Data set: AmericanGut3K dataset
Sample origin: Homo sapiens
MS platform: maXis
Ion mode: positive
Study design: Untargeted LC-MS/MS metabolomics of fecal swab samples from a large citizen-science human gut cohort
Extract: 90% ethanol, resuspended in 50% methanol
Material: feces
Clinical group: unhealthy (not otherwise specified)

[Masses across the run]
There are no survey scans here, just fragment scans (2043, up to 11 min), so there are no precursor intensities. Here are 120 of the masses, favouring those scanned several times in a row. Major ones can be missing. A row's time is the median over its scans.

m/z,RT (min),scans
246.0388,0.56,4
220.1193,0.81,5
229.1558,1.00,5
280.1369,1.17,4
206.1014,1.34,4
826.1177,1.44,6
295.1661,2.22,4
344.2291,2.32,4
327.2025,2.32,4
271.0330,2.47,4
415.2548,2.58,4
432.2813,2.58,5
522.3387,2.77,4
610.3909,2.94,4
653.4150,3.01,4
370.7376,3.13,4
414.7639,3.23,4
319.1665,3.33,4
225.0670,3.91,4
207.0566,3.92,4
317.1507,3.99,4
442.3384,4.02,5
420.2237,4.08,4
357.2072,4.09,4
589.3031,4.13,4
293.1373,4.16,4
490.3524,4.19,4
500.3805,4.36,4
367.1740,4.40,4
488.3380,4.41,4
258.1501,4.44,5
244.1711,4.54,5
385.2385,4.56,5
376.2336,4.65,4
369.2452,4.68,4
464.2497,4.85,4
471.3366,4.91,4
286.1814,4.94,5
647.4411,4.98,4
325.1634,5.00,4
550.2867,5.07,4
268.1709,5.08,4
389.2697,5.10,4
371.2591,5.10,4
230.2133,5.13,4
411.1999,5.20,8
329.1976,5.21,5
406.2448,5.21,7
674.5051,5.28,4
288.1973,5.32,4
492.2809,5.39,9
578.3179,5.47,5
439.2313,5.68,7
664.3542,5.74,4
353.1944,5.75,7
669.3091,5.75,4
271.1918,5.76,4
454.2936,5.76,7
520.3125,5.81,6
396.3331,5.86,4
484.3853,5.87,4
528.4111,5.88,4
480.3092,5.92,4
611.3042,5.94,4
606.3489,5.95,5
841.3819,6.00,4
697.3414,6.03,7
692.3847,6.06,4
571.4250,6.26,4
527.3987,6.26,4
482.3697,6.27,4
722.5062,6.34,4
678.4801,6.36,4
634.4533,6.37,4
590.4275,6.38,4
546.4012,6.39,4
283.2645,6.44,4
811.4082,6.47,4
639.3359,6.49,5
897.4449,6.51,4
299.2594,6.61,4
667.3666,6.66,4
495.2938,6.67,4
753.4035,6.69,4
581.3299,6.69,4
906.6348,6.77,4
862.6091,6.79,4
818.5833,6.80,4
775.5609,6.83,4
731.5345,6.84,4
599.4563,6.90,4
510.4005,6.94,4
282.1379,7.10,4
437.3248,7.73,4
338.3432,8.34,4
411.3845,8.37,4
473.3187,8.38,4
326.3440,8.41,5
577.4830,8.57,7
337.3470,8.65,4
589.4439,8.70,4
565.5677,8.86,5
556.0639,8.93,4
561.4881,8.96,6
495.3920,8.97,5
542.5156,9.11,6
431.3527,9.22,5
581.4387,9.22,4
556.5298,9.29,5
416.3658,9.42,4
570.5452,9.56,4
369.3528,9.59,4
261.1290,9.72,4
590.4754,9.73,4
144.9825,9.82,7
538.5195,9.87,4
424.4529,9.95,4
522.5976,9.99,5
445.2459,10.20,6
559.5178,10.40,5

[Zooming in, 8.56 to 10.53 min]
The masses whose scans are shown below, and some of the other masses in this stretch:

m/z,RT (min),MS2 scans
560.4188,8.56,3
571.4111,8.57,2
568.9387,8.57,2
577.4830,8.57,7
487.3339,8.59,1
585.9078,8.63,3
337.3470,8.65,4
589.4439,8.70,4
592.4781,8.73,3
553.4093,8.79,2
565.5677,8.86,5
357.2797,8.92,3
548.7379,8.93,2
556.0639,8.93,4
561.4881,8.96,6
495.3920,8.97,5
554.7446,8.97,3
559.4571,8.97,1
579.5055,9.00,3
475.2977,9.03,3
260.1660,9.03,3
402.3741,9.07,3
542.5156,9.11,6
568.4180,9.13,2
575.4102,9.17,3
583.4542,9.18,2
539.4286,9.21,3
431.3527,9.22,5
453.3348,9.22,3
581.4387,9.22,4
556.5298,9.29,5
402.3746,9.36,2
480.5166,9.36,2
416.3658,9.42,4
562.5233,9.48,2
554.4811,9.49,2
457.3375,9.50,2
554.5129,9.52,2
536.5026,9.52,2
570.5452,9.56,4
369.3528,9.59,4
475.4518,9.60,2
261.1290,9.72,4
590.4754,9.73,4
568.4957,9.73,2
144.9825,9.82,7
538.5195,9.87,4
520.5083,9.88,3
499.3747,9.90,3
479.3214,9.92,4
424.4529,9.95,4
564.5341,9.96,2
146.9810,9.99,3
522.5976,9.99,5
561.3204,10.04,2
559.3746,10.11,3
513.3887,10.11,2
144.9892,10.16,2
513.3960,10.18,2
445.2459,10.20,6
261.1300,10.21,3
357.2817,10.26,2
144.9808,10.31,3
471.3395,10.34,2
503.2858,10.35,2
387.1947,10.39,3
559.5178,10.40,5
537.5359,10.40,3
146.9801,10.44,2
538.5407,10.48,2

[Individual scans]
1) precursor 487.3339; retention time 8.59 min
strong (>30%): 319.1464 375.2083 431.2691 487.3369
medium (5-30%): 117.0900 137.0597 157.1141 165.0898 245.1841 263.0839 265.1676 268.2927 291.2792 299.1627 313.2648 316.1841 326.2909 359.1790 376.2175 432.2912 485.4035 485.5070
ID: Composition C30H48O3P+; not identified further. A better scan would help confirm this.

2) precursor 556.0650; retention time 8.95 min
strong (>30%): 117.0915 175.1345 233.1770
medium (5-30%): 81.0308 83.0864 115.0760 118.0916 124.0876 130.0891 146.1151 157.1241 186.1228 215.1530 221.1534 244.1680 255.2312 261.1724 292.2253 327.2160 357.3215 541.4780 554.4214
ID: Low-mass fragments fit 157.1241 C9H17O2+, 83.0864 C6H11+. Formula: undetermined. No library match.

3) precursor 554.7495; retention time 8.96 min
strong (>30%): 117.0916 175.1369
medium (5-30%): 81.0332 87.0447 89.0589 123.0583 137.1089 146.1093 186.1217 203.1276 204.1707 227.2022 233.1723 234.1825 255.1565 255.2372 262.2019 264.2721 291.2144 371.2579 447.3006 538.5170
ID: Low-mass fragments fit 137.1089 C8H13N2+, 87.0447 C4H7O2+. Formula: undetermined. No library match.

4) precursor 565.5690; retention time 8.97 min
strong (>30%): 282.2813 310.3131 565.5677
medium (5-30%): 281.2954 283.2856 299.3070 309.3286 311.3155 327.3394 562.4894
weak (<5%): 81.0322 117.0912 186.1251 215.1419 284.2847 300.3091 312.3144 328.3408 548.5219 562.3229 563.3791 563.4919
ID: Likely N-[2-(hexadecanoylamino)ethyl]octadecanamide, CCCCCCCCCCCCCCCCCC(=O)NCCNC(=O)CCCCCCCCCCCCCCC or a close isomer (C36H72N2O2, [M+H]+).
Peak formulas, by exact mass: m/z 281.2954 C18H37N2+; m/z 282.2813 C18H36NO+; m/z 299.3070 C18H39N2O+; m/z 309.3286 C20H41N2+; m/z 310.3131 C20H40NO+; m/z 327.3394 C20H43N2O+; m/z 565.5677 C36H73N2O2+ precursor

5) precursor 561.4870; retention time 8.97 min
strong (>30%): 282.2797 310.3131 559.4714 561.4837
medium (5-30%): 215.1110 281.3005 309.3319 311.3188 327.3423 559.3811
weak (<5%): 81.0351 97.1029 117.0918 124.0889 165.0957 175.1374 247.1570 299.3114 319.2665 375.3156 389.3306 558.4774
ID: Best ion formula, uncertain: C36H65O4+. A better scan would help confirm this. Some main peaks are unassigned, so the spectrum may be mixed.

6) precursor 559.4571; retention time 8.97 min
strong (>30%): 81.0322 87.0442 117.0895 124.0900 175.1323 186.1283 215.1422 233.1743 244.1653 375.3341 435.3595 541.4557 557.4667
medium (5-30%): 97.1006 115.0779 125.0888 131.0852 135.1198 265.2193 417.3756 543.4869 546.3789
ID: Best ion formula, uncertain: C32H63O7+. A better scan would help confirm this.

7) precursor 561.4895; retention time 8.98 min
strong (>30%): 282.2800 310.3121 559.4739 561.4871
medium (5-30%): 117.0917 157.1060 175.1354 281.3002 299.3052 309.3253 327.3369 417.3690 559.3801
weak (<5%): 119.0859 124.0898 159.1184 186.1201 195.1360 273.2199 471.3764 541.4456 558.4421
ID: Best ion formula, uncertain: C36H65O4+. A better scan would help confirm this. Some main peaks are unassigned, so the spectrum may be mixed.

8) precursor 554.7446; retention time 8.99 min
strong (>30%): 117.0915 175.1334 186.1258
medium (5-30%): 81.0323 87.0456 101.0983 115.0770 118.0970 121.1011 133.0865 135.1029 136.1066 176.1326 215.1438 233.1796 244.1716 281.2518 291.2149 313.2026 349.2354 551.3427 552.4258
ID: Low-mass fragments fit 135.1029 C6H15O3+, 115.0770 C6H11O2+, 87.0456 C4H7O2+. Formula: undetermined. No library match.

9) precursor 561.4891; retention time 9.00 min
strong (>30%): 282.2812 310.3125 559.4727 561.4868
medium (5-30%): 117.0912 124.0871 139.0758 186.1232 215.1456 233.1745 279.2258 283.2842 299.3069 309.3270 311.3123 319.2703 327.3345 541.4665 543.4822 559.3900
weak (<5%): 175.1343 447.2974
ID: Best ion formula, uncertain: C36H65O4+. A better scan would help confirm this.

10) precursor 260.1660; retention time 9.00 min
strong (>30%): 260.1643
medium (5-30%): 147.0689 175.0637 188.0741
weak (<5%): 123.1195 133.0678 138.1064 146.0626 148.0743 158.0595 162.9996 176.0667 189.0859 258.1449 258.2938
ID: [M+H]+ of C16H21NO2; best candidate, uncertain: 2-heptyl-3-hydroxy-4(1H)-Quinolone, CCCCCCCc1nc2ccccc2c(O)c1O.

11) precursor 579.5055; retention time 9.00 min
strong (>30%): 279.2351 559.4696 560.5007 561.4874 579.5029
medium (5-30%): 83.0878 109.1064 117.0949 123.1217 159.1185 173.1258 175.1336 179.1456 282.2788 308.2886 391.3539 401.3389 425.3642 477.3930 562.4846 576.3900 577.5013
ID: Best ion formula, uncertain: C36H67O5+. A better scan would help confirm this.

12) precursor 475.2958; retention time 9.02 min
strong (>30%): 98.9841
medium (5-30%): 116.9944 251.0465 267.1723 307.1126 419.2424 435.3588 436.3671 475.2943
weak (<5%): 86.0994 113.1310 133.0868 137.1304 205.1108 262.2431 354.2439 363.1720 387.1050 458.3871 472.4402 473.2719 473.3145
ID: Best ion formula, uncertain: C28H44O4P+. A better scan would help confirm this.
Peak formulas, by exact mass: m/z 98.9841 H4O4P+; m/z 251.0465 C12H12O4P+; m/z 267.1723 C12H28O4P+; m/z 307.1126 C16H20O4P+
Possible structures for C28H43O4P [M+H]+ (probability): CC(C)(C)CC(C)(C)c1ccc(OP(=O)(O)Oc2ccc(C(C)(C)CC(C)(C)C)cc2)cc1: 0.12; bis(2,4-ditert-butylphenyl) hydrogen phosphate, CC(C)(C)c1ccc(OP(=O)(O)Oc2ccc(C(C)(C)C)cc2C(C)(C)C)c(C(C)(C)C)c1: 0.04; other: 0.84

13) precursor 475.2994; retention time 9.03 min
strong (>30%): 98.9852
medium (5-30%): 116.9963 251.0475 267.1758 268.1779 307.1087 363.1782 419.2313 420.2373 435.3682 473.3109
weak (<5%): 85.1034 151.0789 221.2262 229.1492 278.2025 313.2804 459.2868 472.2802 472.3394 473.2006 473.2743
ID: Best ion formula, uncertain: C28H44O4P+. A better scan would help confirm this.
Peak formulas, by exact mass: m/z 98.9852 H4O4P+; m/z 251.0475 C12H12O4P+

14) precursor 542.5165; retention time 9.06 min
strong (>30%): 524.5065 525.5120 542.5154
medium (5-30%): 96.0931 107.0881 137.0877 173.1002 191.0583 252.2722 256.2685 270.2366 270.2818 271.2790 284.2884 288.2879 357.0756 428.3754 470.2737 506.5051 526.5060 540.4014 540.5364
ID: Likely the lipid Cer 33:0;O3 (C33H67NO4, [M+H]+).

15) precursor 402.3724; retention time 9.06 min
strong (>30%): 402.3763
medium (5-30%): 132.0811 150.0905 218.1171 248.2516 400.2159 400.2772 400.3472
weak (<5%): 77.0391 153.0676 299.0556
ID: Best ion formula, uncertain: C27H48NO+. A better scan would help confirm this.

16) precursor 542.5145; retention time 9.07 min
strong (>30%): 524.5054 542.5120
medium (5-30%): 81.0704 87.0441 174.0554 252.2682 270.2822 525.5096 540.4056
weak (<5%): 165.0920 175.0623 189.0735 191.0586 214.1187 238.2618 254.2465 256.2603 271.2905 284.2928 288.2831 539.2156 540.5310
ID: Mass differences fit H2O to 524.5054. Low-mass fragments fit 87.0441 C4H7O2+, 81.0704 C6H9+. Formula: undetermined. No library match.

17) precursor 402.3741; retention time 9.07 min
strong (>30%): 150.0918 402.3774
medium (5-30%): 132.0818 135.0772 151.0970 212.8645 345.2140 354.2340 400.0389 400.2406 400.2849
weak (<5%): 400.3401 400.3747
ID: Best ion formula, uncertain: C27H48NO+.

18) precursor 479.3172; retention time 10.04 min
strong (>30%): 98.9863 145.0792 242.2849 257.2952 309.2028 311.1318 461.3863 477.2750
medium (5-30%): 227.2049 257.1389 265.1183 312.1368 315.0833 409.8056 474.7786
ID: Best ion formula, uncertain: C24H48O7P+. A better scan would help confirm this.

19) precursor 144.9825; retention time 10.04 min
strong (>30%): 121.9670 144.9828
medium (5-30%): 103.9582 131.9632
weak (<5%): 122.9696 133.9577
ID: Best ion formula, uncertain: C2H7ClO3P+. A better scan would help confirm this. Some main peaks are unassigned, so the spectrum may be mixed.

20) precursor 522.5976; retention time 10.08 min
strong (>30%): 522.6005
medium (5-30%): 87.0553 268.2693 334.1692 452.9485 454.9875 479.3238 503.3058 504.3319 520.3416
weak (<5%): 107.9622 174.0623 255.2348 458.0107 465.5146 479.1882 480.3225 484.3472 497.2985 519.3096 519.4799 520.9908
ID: Best ion formula, uncertain: C36H76N+. A better scan would help confirm this.

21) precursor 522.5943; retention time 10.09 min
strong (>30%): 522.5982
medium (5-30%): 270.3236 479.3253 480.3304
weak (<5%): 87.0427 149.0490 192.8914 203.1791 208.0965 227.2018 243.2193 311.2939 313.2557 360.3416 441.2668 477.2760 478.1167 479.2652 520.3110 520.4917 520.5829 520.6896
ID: Best ion formula, uncertain: C36H76N+. A better scan would help confirm this.

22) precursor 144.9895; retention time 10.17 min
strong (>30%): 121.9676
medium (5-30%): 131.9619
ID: Reads as inorganic or metal-containing ion. A better scan would help confirm this.

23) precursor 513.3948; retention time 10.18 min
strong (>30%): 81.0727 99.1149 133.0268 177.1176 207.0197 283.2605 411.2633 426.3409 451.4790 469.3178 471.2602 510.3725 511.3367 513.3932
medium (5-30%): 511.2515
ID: Best ion formula, uncertain: C33H53O4+. A better scan would help confirm this. Some main peaks are unassigned, so the spectrum may be mixed.

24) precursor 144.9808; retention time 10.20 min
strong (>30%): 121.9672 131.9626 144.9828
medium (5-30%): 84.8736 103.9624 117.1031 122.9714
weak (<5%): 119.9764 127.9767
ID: Best ion formula, uncertain: C2H7ClO3P+. A better scan would help confirm this. Some main peaks are unassigned, so the spectrum may be mixed.

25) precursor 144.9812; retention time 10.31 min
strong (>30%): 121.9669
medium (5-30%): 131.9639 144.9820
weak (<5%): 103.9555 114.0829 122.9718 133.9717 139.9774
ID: Reads as inorganic or metal-containing ion.

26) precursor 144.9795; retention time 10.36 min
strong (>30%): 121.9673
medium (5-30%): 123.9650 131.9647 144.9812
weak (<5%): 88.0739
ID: Reads as inorganic or metal-containing ion. A better scan would help confirm this.

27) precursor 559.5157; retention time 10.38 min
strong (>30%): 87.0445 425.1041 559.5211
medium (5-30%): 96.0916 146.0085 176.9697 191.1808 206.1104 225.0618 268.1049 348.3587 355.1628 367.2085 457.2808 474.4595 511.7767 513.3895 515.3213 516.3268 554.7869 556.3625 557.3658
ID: Best ion formula, uncertain: C34H68N2NaO2+. This ion alone may not settle the call.

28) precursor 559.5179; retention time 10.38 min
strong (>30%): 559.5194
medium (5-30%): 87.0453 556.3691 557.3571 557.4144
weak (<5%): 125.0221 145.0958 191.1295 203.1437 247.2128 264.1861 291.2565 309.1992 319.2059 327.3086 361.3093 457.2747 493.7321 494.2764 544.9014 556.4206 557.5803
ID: Best ion formula, uncertain: C34H68N2NaO2+. This ion alone may not settle the call.

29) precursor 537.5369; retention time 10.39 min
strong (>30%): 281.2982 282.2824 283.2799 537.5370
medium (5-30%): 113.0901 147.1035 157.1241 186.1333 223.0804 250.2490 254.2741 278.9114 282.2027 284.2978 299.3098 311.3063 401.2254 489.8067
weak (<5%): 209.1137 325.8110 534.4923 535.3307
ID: [M+H]+ of C34H68N2O2; a weak lead is N-[2-(hexadecanoylamino)ethyl]hexadecanamide, CCCCCCCCCCCCCCCC(=O)NCCNC(=O)CCCCCCCCCCCCCCC or something close to it. Likely class: Fatty Acyls.
Peak formulas, by exact mass: m/z 157.1241 C9H17O2+; m/z 281.2982 C18H37N2+; m/z 282.2824 C18H36NO+; m/z 284.2978 C18H38NO+; m/z 299.3098 C18H39N2O+; m/z 311.3063 C19H39N2O+; m/z 537.5370 C34H69N2O2+ precursor

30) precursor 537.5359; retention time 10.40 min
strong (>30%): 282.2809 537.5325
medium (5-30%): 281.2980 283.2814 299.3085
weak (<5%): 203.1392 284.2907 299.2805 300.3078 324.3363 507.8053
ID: [M+H]+ of C34H68N2O2; a weak lead is N-[2-(hexadecanoylamino)ethyl]hexadecanamide, CCCCCCCCCCCCCCCC(=O)NCCNC(=O)CCCCCCCCCCCCCCC or something close to it. Likely class: Fatty Acyls. A better scan would help confirm this.
Peak formulas, by exact mass: m/z 281.2980 C18H37N2+; m/z 282.2809 C18H36NO+; m/z 299.3085 C18H39N2O+

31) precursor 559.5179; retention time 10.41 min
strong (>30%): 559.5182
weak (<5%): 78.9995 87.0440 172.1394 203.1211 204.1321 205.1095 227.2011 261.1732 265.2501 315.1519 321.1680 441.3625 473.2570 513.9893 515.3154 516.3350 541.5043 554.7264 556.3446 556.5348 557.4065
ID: Elutes with scan 29, and together they fit one molecule, C34H68N2O2, as [M+H]+ there and [M+Na]+ here. The ion is then C34H68N2NaO2+.

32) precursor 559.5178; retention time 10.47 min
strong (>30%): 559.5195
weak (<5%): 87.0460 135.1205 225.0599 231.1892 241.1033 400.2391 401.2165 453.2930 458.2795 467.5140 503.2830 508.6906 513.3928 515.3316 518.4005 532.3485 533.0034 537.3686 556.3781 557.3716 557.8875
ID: Comes out with scan 29, and together they fit one molecule, C34H68N2O2, as [M+H]+ there and [M+Na]+ here. That would make the ion C34H68N2NaO2+.

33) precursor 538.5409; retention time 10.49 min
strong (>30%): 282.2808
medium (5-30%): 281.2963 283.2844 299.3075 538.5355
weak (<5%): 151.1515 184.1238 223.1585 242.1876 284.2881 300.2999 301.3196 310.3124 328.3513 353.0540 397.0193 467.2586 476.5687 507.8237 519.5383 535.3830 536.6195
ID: [M+H]+ of C34H68N2O2; a weak lead is N-[2-(hexadecanoylamino)ethyl]hexadecanamide, CCCCCCCCCCCCCCCC(=O)NCCNC(=O)CCCCCCCCCCCCCCC or something close to it. Likely class: Fatty Acyls. What was isolated is the M+1 isotope of that ion.

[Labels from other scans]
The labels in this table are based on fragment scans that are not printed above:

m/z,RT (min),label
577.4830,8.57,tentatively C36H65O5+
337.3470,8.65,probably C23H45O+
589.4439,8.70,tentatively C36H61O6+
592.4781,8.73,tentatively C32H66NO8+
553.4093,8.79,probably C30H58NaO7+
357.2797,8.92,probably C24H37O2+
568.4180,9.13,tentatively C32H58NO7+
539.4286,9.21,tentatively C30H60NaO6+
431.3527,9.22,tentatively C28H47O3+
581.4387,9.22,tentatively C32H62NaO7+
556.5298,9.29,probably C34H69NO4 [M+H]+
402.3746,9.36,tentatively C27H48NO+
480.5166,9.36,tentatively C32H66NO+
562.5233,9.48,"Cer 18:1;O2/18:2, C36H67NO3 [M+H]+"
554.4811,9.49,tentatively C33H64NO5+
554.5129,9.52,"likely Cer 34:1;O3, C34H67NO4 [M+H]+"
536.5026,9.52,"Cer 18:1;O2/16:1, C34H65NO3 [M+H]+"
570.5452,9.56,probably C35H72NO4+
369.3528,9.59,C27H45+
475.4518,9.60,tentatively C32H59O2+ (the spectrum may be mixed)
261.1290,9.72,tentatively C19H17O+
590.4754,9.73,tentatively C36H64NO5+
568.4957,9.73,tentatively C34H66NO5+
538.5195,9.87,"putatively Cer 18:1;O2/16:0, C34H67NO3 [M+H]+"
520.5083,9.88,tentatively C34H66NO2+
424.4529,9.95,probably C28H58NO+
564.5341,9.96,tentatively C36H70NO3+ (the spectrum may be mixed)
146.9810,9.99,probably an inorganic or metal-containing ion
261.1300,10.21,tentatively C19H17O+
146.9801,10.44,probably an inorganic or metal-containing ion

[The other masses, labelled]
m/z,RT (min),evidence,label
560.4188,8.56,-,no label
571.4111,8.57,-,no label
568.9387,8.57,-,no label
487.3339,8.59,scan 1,probably C30H48O3P+
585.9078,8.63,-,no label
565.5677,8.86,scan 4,"likely N-[2-(hexadecanoylamino)ethyl]octadecanamide or an isomer, C36H72N2O2 [M+H]+, usually a lab contaminant"
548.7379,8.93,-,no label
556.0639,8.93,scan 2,no label
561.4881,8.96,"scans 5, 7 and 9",tentatively C36H65O4+ (the spectrum may be mixed)
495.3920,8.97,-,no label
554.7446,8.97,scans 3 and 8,no label
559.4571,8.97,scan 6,tentatively C32H63O7+
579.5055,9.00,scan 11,tentatively C36H67O5+
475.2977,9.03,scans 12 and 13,tentatively C28H44O4P+
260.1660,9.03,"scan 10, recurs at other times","tentatively 2-heptyl-3-hydroxy-4(1H)-Quinolone, C16H21NO2 [M+H]+ (perhaps background, or a peak's tail)"
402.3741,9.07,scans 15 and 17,tentatively C27H48NO+
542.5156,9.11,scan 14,"likely Cer 33:0;O3, C33H67NO4 [M+H]+"
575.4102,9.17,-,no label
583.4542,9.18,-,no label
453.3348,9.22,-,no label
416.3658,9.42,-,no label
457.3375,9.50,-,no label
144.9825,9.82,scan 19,tentatively C2H7ClO3P+ (the spectrum may be mixed)
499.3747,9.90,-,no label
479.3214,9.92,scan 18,tentatively C24H48O7P+
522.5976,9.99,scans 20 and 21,tentatively C36H76N+
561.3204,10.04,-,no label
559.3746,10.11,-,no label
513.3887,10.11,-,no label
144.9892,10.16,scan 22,probably an inorganic or metal-containing ion
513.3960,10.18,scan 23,tentatively C33H53O4+ (the spectrum may be mixed)
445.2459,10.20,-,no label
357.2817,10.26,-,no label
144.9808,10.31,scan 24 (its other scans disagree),tentatively C2H7ClO3P+ (the spectrum may be mixed)
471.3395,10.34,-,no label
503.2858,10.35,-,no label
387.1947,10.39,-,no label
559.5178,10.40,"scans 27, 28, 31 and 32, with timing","probably [M+Na]+ of the molecule that gives 537.5359 (tentatively N-[2-(hexadecanoylamino)ethyl]hexadecanamide or an isomer), usually a lab contaminant"
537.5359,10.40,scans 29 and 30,"tentatively N-[2-(hexadecanoylamino)ethyl]hexadecanamide or an isomer, C34H68N2O2 [M+H]+, usually a lab contaminant"
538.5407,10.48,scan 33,perhaps an isotope peak of C34H69N2O2+

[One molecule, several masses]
- At 10.40 min, 2 masses probably come from one molecule, tentatively N-[2-(hexadecanoylamino)ethyl]hexadecanamide or an isomer (C34H68N2O2), usually a lab contaminant: 537.5359 [M+H]+ and 559.5178 [M+Na]+.